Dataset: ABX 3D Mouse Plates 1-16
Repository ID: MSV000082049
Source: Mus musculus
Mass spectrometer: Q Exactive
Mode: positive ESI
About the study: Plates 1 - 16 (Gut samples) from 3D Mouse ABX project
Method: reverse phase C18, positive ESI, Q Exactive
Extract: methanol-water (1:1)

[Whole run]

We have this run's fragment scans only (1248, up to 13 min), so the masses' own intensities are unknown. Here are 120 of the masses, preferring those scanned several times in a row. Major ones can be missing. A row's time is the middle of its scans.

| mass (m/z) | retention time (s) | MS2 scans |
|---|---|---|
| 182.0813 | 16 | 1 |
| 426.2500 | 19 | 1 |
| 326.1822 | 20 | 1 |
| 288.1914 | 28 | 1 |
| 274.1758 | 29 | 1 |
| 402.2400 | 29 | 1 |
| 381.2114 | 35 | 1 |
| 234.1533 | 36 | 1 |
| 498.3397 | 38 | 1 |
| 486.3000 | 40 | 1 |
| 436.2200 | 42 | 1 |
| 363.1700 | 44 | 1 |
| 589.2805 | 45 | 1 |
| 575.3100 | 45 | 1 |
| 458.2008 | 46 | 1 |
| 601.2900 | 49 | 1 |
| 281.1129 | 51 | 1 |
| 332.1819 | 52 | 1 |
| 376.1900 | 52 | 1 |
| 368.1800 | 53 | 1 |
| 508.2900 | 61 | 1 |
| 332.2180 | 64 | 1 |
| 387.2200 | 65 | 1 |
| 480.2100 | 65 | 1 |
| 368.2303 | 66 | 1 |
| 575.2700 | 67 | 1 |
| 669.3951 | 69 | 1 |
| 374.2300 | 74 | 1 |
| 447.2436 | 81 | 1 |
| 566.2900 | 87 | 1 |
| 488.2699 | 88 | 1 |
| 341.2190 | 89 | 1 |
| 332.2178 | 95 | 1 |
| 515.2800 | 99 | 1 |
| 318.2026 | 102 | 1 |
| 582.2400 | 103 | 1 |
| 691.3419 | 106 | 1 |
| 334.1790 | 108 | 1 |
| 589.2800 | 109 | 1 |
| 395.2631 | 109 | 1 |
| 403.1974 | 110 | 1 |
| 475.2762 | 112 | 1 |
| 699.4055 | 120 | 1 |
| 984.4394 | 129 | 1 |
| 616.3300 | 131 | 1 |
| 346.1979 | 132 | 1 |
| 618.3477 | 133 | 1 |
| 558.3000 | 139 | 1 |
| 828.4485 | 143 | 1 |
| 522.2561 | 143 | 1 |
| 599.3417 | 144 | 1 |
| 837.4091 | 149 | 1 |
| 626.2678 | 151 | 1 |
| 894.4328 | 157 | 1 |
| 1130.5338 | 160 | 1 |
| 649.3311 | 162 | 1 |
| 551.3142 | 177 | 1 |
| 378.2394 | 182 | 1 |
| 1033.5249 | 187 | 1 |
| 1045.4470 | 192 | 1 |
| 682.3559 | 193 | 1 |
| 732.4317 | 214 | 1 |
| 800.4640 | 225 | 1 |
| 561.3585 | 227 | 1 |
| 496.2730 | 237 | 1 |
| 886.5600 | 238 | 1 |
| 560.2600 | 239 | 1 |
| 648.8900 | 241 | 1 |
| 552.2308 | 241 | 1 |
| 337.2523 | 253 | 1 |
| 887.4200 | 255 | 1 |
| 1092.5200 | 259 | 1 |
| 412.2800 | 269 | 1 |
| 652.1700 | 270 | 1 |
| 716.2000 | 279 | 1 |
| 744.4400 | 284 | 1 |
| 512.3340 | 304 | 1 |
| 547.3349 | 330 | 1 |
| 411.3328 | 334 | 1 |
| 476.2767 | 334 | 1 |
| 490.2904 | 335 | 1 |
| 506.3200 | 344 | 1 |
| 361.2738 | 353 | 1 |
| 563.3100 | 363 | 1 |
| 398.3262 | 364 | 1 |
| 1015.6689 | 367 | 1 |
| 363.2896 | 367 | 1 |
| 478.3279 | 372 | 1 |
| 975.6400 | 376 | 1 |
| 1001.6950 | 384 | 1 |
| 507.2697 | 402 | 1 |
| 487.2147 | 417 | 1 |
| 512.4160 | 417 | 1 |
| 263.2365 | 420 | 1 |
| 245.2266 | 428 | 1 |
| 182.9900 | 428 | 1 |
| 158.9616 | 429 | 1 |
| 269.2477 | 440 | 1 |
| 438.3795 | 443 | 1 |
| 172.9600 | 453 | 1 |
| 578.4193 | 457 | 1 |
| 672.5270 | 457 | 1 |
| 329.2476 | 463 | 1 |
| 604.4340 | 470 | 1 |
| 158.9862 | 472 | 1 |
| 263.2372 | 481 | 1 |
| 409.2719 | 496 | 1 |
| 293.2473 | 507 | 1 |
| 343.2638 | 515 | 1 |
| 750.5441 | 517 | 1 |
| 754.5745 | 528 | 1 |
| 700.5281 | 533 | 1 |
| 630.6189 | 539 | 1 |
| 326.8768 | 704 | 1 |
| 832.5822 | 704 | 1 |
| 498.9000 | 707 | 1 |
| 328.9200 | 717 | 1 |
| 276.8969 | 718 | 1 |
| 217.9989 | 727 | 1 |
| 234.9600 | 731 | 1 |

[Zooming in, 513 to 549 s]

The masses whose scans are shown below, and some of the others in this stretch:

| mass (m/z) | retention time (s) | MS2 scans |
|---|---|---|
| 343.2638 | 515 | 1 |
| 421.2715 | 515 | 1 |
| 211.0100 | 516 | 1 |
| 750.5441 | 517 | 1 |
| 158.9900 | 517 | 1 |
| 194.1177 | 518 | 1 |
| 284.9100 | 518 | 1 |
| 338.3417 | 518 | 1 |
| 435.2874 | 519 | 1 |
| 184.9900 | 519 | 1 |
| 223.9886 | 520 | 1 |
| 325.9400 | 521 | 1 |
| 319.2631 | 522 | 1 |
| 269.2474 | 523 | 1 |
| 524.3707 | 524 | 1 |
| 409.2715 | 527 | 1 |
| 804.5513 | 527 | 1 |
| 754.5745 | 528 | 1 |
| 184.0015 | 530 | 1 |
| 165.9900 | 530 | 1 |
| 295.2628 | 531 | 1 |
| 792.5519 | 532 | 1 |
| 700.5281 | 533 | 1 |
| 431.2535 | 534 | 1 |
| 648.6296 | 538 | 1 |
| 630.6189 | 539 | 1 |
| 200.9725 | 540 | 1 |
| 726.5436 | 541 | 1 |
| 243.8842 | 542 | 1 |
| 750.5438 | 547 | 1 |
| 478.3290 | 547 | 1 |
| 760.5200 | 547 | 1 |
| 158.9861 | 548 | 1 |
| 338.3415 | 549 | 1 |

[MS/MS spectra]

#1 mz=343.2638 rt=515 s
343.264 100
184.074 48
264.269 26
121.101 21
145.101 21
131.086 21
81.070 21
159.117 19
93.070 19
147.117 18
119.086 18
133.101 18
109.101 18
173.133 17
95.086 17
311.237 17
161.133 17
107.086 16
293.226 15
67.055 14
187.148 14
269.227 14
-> Mass differences fit CH4O to 311.237. By mass alone: 173.133 C13H17+, 161.133 C12H17+, 159.117 C12H15+, 147.117 C11H15+, 145.101 C11H13+, 133.101 C10H13+, 131.086 C10H11+, 121.101 C9H13+, 119.086 C9H11+, 109.101 C8H13+, 107.086 C8H11+, 95.086 C7H11+, 93.070 C7H9+, 81.070 C6H9+, 67.055 C5H7+.

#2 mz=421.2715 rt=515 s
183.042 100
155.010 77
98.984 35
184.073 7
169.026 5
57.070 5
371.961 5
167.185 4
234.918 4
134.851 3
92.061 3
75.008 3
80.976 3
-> Best ion formula, uncertain: C21H42O6P+. (p = 0.58).
Peak formulas, by exact mass: 57.070: C4H9+ | 98.984: H4O4P+ | 155.010: C3H8O5P+ | 169.026: C4H10O5P+ | 183.042: C5H12O5P+

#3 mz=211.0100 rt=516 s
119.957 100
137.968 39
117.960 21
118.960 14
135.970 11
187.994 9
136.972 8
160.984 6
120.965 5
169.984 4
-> Reads as inorganic or metal-containing ion. (p = 0.80)

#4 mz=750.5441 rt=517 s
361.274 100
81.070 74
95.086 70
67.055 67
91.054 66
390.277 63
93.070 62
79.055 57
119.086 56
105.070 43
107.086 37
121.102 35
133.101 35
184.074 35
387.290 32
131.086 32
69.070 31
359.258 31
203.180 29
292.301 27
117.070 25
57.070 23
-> Composition C43H77NO7P+; not identified further. (p = 0.96).
Peak formulas, by exact mass: 57.070: C4H9+ | 67.055: C5H7+ | 69.070: C5H9+ | 79.055: C6H7+ | 81.070: C6H9+ | 91.054: C7H7+ | 93.070: C7H9+ | 95.086: C7H11+ | 105.070: C8H9+ | 107.086: C8H11+ | 117.070: C9H9+ | 119.086: C9H11+ | 121.102: C9H13+ | 131.086: C10H11+ | 133.101: C10H13+ | 184.074: C5H15NO4P+ | 203.180: C15H23+ | 292.301: C20H38N+ | 359.258: C23H35O3+ | 361.274: C23H37O3+ | 387.290: C25H39O3+ | 390.277: C20H41NO4P+

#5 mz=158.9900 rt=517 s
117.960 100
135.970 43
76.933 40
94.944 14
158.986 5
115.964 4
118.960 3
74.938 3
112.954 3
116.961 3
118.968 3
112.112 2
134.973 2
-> Reads as inorganic or metal-containing ion. (p = 0.80)

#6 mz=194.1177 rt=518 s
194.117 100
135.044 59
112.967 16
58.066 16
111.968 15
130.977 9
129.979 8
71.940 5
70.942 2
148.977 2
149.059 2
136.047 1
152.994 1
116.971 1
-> Likely formula C11H16NO2 ([M]+, ion C11H16NO2+). (p = 0.73).
Structure candidates for C11H16NO2 [M]+, most likely first: (4-carboxyphenyl)methyl-trimethylazanium, C[N+](C)(C)Cc1ccc(C(=O)O)cc1, p=50% | something else, p=50%
Peak formulas, by exact mass: 58.066: C3H8N+ loss of C8H8O2 | 135.044: C8H7O2+ loss of C3H9N | 194.117: C11H16NO2+ precursor

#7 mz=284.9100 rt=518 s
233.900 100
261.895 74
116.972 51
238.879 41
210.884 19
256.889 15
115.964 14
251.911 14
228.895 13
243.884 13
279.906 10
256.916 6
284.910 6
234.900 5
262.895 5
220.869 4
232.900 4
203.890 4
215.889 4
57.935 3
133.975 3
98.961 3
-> Reads as inorganic or metal-containing ion. (p = 0.80)

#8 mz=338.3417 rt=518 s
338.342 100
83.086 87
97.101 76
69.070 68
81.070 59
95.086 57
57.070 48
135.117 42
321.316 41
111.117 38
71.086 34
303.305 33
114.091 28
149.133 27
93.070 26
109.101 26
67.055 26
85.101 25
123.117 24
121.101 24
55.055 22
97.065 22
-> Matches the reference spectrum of FA 22:1 amide: C22H43NO, ion [M+H]+.
Peak formulas, by exact mass: 55.055: C4H7+ | 57.070: C4H9+ | 67.055: C5H7+ | 69.070: C5H9+ | 71.086: C5H11+ | 81.070: C6H9+ | 83.086: C6H11+ | 85.101: C6H13+ | 93.070: C7H9+ | 95.086: C7H11+ | 97.065: C6H9O+ | 97.101: C7H13+ | 109.101: C8H13+ | 111.117: C8H15+ | 114.091: C6H12NO+ | 121.101: C9H13+ | 123.117: C9H15+ | 135.117: C10H15+ | 149.133: C11H17+ | 303.305: C22H39+ loss of H2O + NH3 | 321.316: C22H41O+ loss of NH3 | 338.342: C22H44NO+ precursor

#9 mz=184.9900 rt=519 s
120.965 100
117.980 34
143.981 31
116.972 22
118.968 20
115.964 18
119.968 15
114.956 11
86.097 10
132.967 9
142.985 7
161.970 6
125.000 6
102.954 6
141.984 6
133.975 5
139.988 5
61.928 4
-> Reads as inorganic or metal-containing ion. (p = 0.80)

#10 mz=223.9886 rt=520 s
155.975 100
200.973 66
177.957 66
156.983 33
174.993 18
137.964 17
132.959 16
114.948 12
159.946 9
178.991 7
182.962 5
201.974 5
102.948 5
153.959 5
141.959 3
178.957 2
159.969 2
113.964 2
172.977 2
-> Reads as inorganic or metal-containing ion. (p = 0.80)

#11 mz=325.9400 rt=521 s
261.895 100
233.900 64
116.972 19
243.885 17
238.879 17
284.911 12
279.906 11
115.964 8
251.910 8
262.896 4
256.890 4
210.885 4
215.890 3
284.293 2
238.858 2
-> Reads as inorganic or metal-containing ion. (p = 0.80)

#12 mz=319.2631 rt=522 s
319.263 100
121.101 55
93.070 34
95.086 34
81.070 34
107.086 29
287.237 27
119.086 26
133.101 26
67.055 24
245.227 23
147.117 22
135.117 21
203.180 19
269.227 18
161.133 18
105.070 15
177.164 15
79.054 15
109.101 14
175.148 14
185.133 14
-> A weak lead: FA 20:3;O methyl ester, C21H36O3, [M+H-H2O]+. (p = 0.74).
Peak formulas, by exact mass: 67.055: C5H7+ | 79.054: C6H7+ | 81.070: C6H9+ | 93.070: C7H9+ | 95.086: C7H11+ | 105.070: C8H9+ | 107.086: C8H11+ | 109.101: C8H13+ | 119.086: C9H11+ | 121.101: C9H13+ loss of C12H22O2 | 133.101: C10H13+ loss of C11H22O2 | 135.117: C10H15+ loss of C11H20O2 | 147.117: C11H15+ loss of C10H20O2 | 161.133: C12H17+ loss of C9H18O2 | 175.148: C13H19+ loss of C8H16O2 | 177.164: C13H21+ loss of C8H14O2 | 203.180: C15H23+ loss of C6H12O2 | 245.227: C18H29+ loss of C3H6O2 | 269.227: C20H29+ | 287.237: C20H31O+ loss of CH4O | 319.263: C21H35O2+ precursor

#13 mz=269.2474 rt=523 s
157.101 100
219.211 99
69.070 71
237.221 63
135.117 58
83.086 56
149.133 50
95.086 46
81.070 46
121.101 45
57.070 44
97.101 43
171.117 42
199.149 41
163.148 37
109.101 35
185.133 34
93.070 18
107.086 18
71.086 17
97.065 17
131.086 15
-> Composition C17H33O2+; not identified further. (p = 1.00).
Peak formulas, by exact mass: 57.070: C4H9+ | 69.070: C5H9+ | 71.086: C5H11+ loss of C12H22O2 | 81.070: C6H9+ loss of C11H24O2 | 83.086: C6H11+ loss of C11H22O2 | 93.070: C7H9+ | 95.086: C7H11+ loss of C10H22O2 | 97.065: C6H9O+ loss of C11H24O | 97.101: C7H13+ loss of C10H20O2 | 107.086: C8H11+ | 109.101: C8H13+ loss of C9H20O2 | 121.101: C9H13+ | 135.117: C10H15+ | 219.211: C16H27+ | 237.221: C16H29O+ loss of CH4O

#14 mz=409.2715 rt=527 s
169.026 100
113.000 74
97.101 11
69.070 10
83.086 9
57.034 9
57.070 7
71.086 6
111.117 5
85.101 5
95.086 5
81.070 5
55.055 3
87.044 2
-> Likely formula C20H41O6P ([M+H]+, ion C20H42O6P+). (p = 0.90).
Structure candidates for C20H41O6P [M+H]+, most likely first: CCCCCCCCCCCCCCCC1OCC(COP(=O)(O)OC)O1 (in silico), p=19% | something else, p=81%
Peak formulas, by exact mass: 57.034: C3H5O+ | 57.070: C4H9+ | 69.070: C5H9+ | 71.086: C5H11+ | 81.070: C6H9+ | 83.086: C6H11+ | 85.101: C6H13+ | 95.086: C7H11+ | 97.101: C7H13+ | 111.117: C8H15+ | 113.000: CH6O4P+ | 169.026: C4H10O5P+

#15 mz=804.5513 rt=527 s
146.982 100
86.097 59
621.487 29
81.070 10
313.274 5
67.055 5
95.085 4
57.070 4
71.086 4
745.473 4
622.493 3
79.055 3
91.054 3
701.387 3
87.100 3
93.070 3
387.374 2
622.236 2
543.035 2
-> A weak lead: PC 36:4, C44H80NO8P, [M+Na]+. (p = 0.58).
Peak formulas, by exact mass: 57.070: C4H9+ | 67.055: C5H7+ | 71.086: C5H11+ | 81.070: C6H9+ | 86.097: C5H12N+ | 95.085: C7H11+ | 146.982: C2H5NaO4P+ | 313.274: C19H37O3+

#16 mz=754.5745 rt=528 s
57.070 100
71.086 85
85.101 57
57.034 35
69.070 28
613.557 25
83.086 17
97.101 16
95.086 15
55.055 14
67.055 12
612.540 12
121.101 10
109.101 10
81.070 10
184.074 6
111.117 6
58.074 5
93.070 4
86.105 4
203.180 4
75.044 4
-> Best ion formula, uncertain: C43H81NO7P+. (p = 0.86).
Peak formulas, by exact mass: 55.055: C4H7+ | 57.034: C3H5O+ | 57.070: C4H9+ | 67.055: C5H7+ | 69.070: C5H9+ | 71.086: C5H11+ | 81.070: C6H9+ | 83.086: C6H11+ | 85.101: C6H13+ | 93.070: C7H9+ | 95.086: C7H11+ | 97.101: C7H13+ | 109.101: C8H13+ | 111.117: C8H15+ | 121.101: C9H13+ | 184.074: C5H15NO4P+ | 613.557: C41H73O3+ loss of C2H8NO4P

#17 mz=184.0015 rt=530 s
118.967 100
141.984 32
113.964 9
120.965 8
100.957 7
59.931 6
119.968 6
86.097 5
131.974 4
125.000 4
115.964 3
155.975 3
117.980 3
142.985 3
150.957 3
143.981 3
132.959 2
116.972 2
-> Reads as inorganic or metal-containing ion. (p = 0.80)

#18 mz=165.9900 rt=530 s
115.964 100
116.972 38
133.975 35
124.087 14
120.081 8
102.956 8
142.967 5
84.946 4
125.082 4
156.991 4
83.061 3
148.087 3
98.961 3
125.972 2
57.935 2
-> Reads as inorganic or metal-containing ion. (p = 0.80)

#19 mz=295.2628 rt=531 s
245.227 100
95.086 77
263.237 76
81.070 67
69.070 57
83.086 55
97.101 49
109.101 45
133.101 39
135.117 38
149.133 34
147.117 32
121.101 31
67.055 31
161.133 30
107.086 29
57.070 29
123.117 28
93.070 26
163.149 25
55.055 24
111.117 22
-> A weak lead: FA 18:1;O methyl ester, C19H36O3, [M+H-H2O]+. (p = 0.66).
Peak formulas, by exact mass: 55.055: C4H7+ | 57.070: C4H9+ | 67.055: C5H7+ | 69.070: C5H9+ | 81.070: C6H9+ | 83.086: C6H11+ | 93.070: C7H9+ | 95.086: C7H11+ | 97.101: C7H13+ loss of C12H22O2 | 107.086: C8H11+ loss of C11H24O2 | 109.101: C8H13+ loss of C11H22O2 | 111.117: C8H15+ loss of C11H20O2 | 121.101: C9H13+ loss of C10H22O2 | 123.117: C9H15+ loss of C10H20O2 | 133.101: C10H13+ | 135.117: C10H15+ loss of C9H20O2 | 147.117: C11H15+ | 149.133: C11H17+ loss of C8H18O2 | 161.133: C12H17+ | 163.149: C12H19+ loss of C7H16O2 | 245.227: C18H29+ | 263.237: C18H31O+ loss of CH4O

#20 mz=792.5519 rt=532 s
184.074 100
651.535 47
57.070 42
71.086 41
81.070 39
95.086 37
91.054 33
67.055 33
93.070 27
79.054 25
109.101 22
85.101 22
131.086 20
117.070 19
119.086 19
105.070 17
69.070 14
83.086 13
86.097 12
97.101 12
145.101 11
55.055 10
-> Best ion formula, uncertain: C45H79NO8P+. (p = 0.85). Class: Glycerophospholipids.
Peak formulas, by exact mass: 55.055: C4H7+ | 57.070: C4H9+ | 67.055: C5H7+ | 69.070: C5H9+ | 71.086: C5H11+ | 79.054: C6H7+ | 81.070: C6H9+ | 83.086: C6H11+ | 85.101: C6H13+ | 86.097: C5H12N+ | 91.054: C7H7+ | 93.070: C7H9+ | 95.086: C7H11+ | 97.101: C7H13+ | 105.070: C8H9+ | 109.101: C8H13+ | 117.070: C9H9+ | 119.086: C9H11+ | 131.086: C10H11+ | 145.101: C11H13+ | 184.074: C5H15NO4P+ | 651.535: C43H71O4+ loss of C2H8NO4P

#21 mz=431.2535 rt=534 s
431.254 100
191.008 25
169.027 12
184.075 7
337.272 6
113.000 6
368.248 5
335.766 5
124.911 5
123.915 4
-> Likely formula C20H41O6P ([M+Na]+, ion C20H41NaO6P+). This ion alone may not settle the call. (p = 0.83).
Peak formulas, by exact mass: 191.008: C4H9NaO5P+ | 337.272: C19H38NaO3+ loss of CH3O3P | 431.254: C20H41NaO6P+ precursor

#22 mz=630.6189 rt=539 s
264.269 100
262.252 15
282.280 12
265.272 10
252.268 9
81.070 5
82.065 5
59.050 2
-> Level 3: Cer 18:1;O2/24:1 | C42H81NO3 | [M+H-H2O]+.
Peak formulas, by exact mass: 81.070: C6H9+ | 82.065: C5H8N+ | 252.268: C17H34N+ | 262.252: C18H32N+ | 264.269: C18H34N+ | 282.280: C18H36NO+

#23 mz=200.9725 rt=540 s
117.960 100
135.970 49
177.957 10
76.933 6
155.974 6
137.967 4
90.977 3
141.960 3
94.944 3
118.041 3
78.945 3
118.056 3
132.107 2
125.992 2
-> Reads as inorganic or metal-containing ion. (p = 0.80)

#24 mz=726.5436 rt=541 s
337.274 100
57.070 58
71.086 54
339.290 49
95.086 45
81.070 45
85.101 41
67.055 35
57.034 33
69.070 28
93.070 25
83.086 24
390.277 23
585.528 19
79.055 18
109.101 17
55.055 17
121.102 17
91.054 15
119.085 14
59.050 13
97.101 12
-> Probably PE O-36:4, C41H76NO7P, as [M+H]+. (p = 0.85).
Peak formulas, by exact mass: 55.055: C4H7+ | 57.034: C3H5O+ | 57.070: C4H9+ | 59.050: C3H7O+ | 67.055: C5H7+ | 69.070: C5H9+ | 71.086: C5H11+ | 79.055: C6H7+ | 81.070: C6H9+ | 83.086: C6H11+ | 85.101: C6H13+ | 91.054: C7H7+ | 93.070: C7H9+ | 95.086: C7H11+ | 97.101: C7H13+ | 109.101: C8H13+ | 119.085: C9H11+ | 121.102: C9H13+ | 337.274: C21H37O3+ | 339.290: C21H39O3+ | 390.277: C20H41NO4P+

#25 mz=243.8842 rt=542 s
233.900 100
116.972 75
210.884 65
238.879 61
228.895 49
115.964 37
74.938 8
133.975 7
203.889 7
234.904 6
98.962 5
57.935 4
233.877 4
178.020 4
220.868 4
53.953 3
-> Reads as inorganic or metal-containing ion. (p = 0.80)

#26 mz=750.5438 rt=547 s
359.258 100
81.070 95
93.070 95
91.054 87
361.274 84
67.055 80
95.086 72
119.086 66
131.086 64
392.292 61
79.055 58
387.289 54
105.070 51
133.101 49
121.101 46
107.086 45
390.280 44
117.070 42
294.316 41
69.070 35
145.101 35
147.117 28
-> Composition C43H77NO7P+; not identified further. (p = 0.96).
Peak formulas, by exact mass: 67.055: C5H7+ | 69.070: C5H9+ | 79.055: C6H7+ | 81.070: C6H9+ | 91.054: C7H7+ | 93.070: C7H9+ | 95.086: C7H11+ | 105.070: C8H9+ | 107.086: C8H11+ | 117.070: C9H9+ | 119.086: C9H11+ | 121.101: C9H13+ | 131.086: C10H11+ | 133.101: C10H13+ | 145.101: C11H13+ | 147.117: C11H15+ | 294.316: C20H40N+ | 359.258: C23H35O3+ | 361.274: C23H37O3+ | 387.289: C25H39O3+ | 390.280: C27H36NO+ | 392.292: C20H43NO4P+

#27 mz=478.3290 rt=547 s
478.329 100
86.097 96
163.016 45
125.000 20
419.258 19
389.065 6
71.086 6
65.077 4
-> Composition C24H49NO6P+; not identified further. (p = 1.00).
Peak formulas, by exact mass: 71.086: C5H11+ | 86.097: C5H12N+ | 125.000: C2H6O4P+ | 163.016: C5H8O4P+ | 419.258: C21H40O6P+ loss of C3H9N | 478.329: C24H49NO6P+ precursor

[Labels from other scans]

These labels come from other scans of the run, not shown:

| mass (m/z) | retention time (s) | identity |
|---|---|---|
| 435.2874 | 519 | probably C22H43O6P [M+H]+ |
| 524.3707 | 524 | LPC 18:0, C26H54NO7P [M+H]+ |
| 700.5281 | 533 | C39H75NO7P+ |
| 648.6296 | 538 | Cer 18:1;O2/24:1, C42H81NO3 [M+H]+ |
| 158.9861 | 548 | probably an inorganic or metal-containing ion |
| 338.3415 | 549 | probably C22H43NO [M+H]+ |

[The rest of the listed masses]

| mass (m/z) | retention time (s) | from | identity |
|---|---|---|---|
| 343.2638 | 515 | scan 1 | unknown |
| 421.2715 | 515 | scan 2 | tentatively C21H42O6P+ |
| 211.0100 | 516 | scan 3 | probably an inorganic or metal-containing ion |
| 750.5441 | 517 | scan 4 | C43H77NO7P+ |
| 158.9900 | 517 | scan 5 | probably an inorganic or metal-containing ion |
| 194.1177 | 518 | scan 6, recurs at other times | probably C11H16NO2 [M]+ (perhaps background, or a peak's tail) |
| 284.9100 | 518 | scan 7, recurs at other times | probably an inorganic or metal-containing ion (perhaps background, or a peak's tail) |
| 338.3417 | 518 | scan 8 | putatively FA 22:1 amide, C22H43NO [M+H]+, usually a lab contaminant |
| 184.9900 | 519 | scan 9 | probably an inorganic or metal-containing ion |
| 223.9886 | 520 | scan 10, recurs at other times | probably an inorganic or metal-containing ion (perhaps background, or a peak's tail) |
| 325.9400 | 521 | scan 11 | probably an inorganic or metal-containing ion |
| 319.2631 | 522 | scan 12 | tentatively FA 20:3;O methyl ester, C21H36O3 [M+H-H2O]+ |
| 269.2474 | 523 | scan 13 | C17H33O2+ |
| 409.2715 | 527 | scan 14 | probably C20H41O6P [M+H]+ |
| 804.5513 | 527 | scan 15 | tentatively PC 36:4, C44H80NO8P [M+Na]+ |
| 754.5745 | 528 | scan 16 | tentatively C43H81NO7P+ |
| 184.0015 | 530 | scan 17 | probably an inorganic or metal-containing ion |
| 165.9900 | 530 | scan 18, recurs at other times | probably an inorganic or metal-containing ion (perhaps background, or a peak's tail) |
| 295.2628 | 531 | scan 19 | tentatively FA 18:1;O methyl ester, C19H36O3 [M+H-H2O]+ |
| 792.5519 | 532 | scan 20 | tentatively C45H79NO8P+ |
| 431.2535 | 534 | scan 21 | probably C20H41O6P [M+Na]+ |
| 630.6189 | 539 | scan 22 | Cer 18:1;O2/24:1, C42H81NO3 [M+H-H2O]+ |
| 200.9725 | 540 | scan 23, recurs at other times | probably an inorganic or metal-containing ion (perhaps background, or a peak's tail) |
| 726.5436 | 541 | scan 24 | likely PE O-36:4, C41H76NO7P [M+H]+ |
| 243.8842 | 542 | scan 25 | probably an inorganic or metal-containing ion |
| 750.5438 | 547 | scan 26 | C43H77NO7P+ |
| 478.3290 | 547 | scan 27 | C24H49NO6P+ |
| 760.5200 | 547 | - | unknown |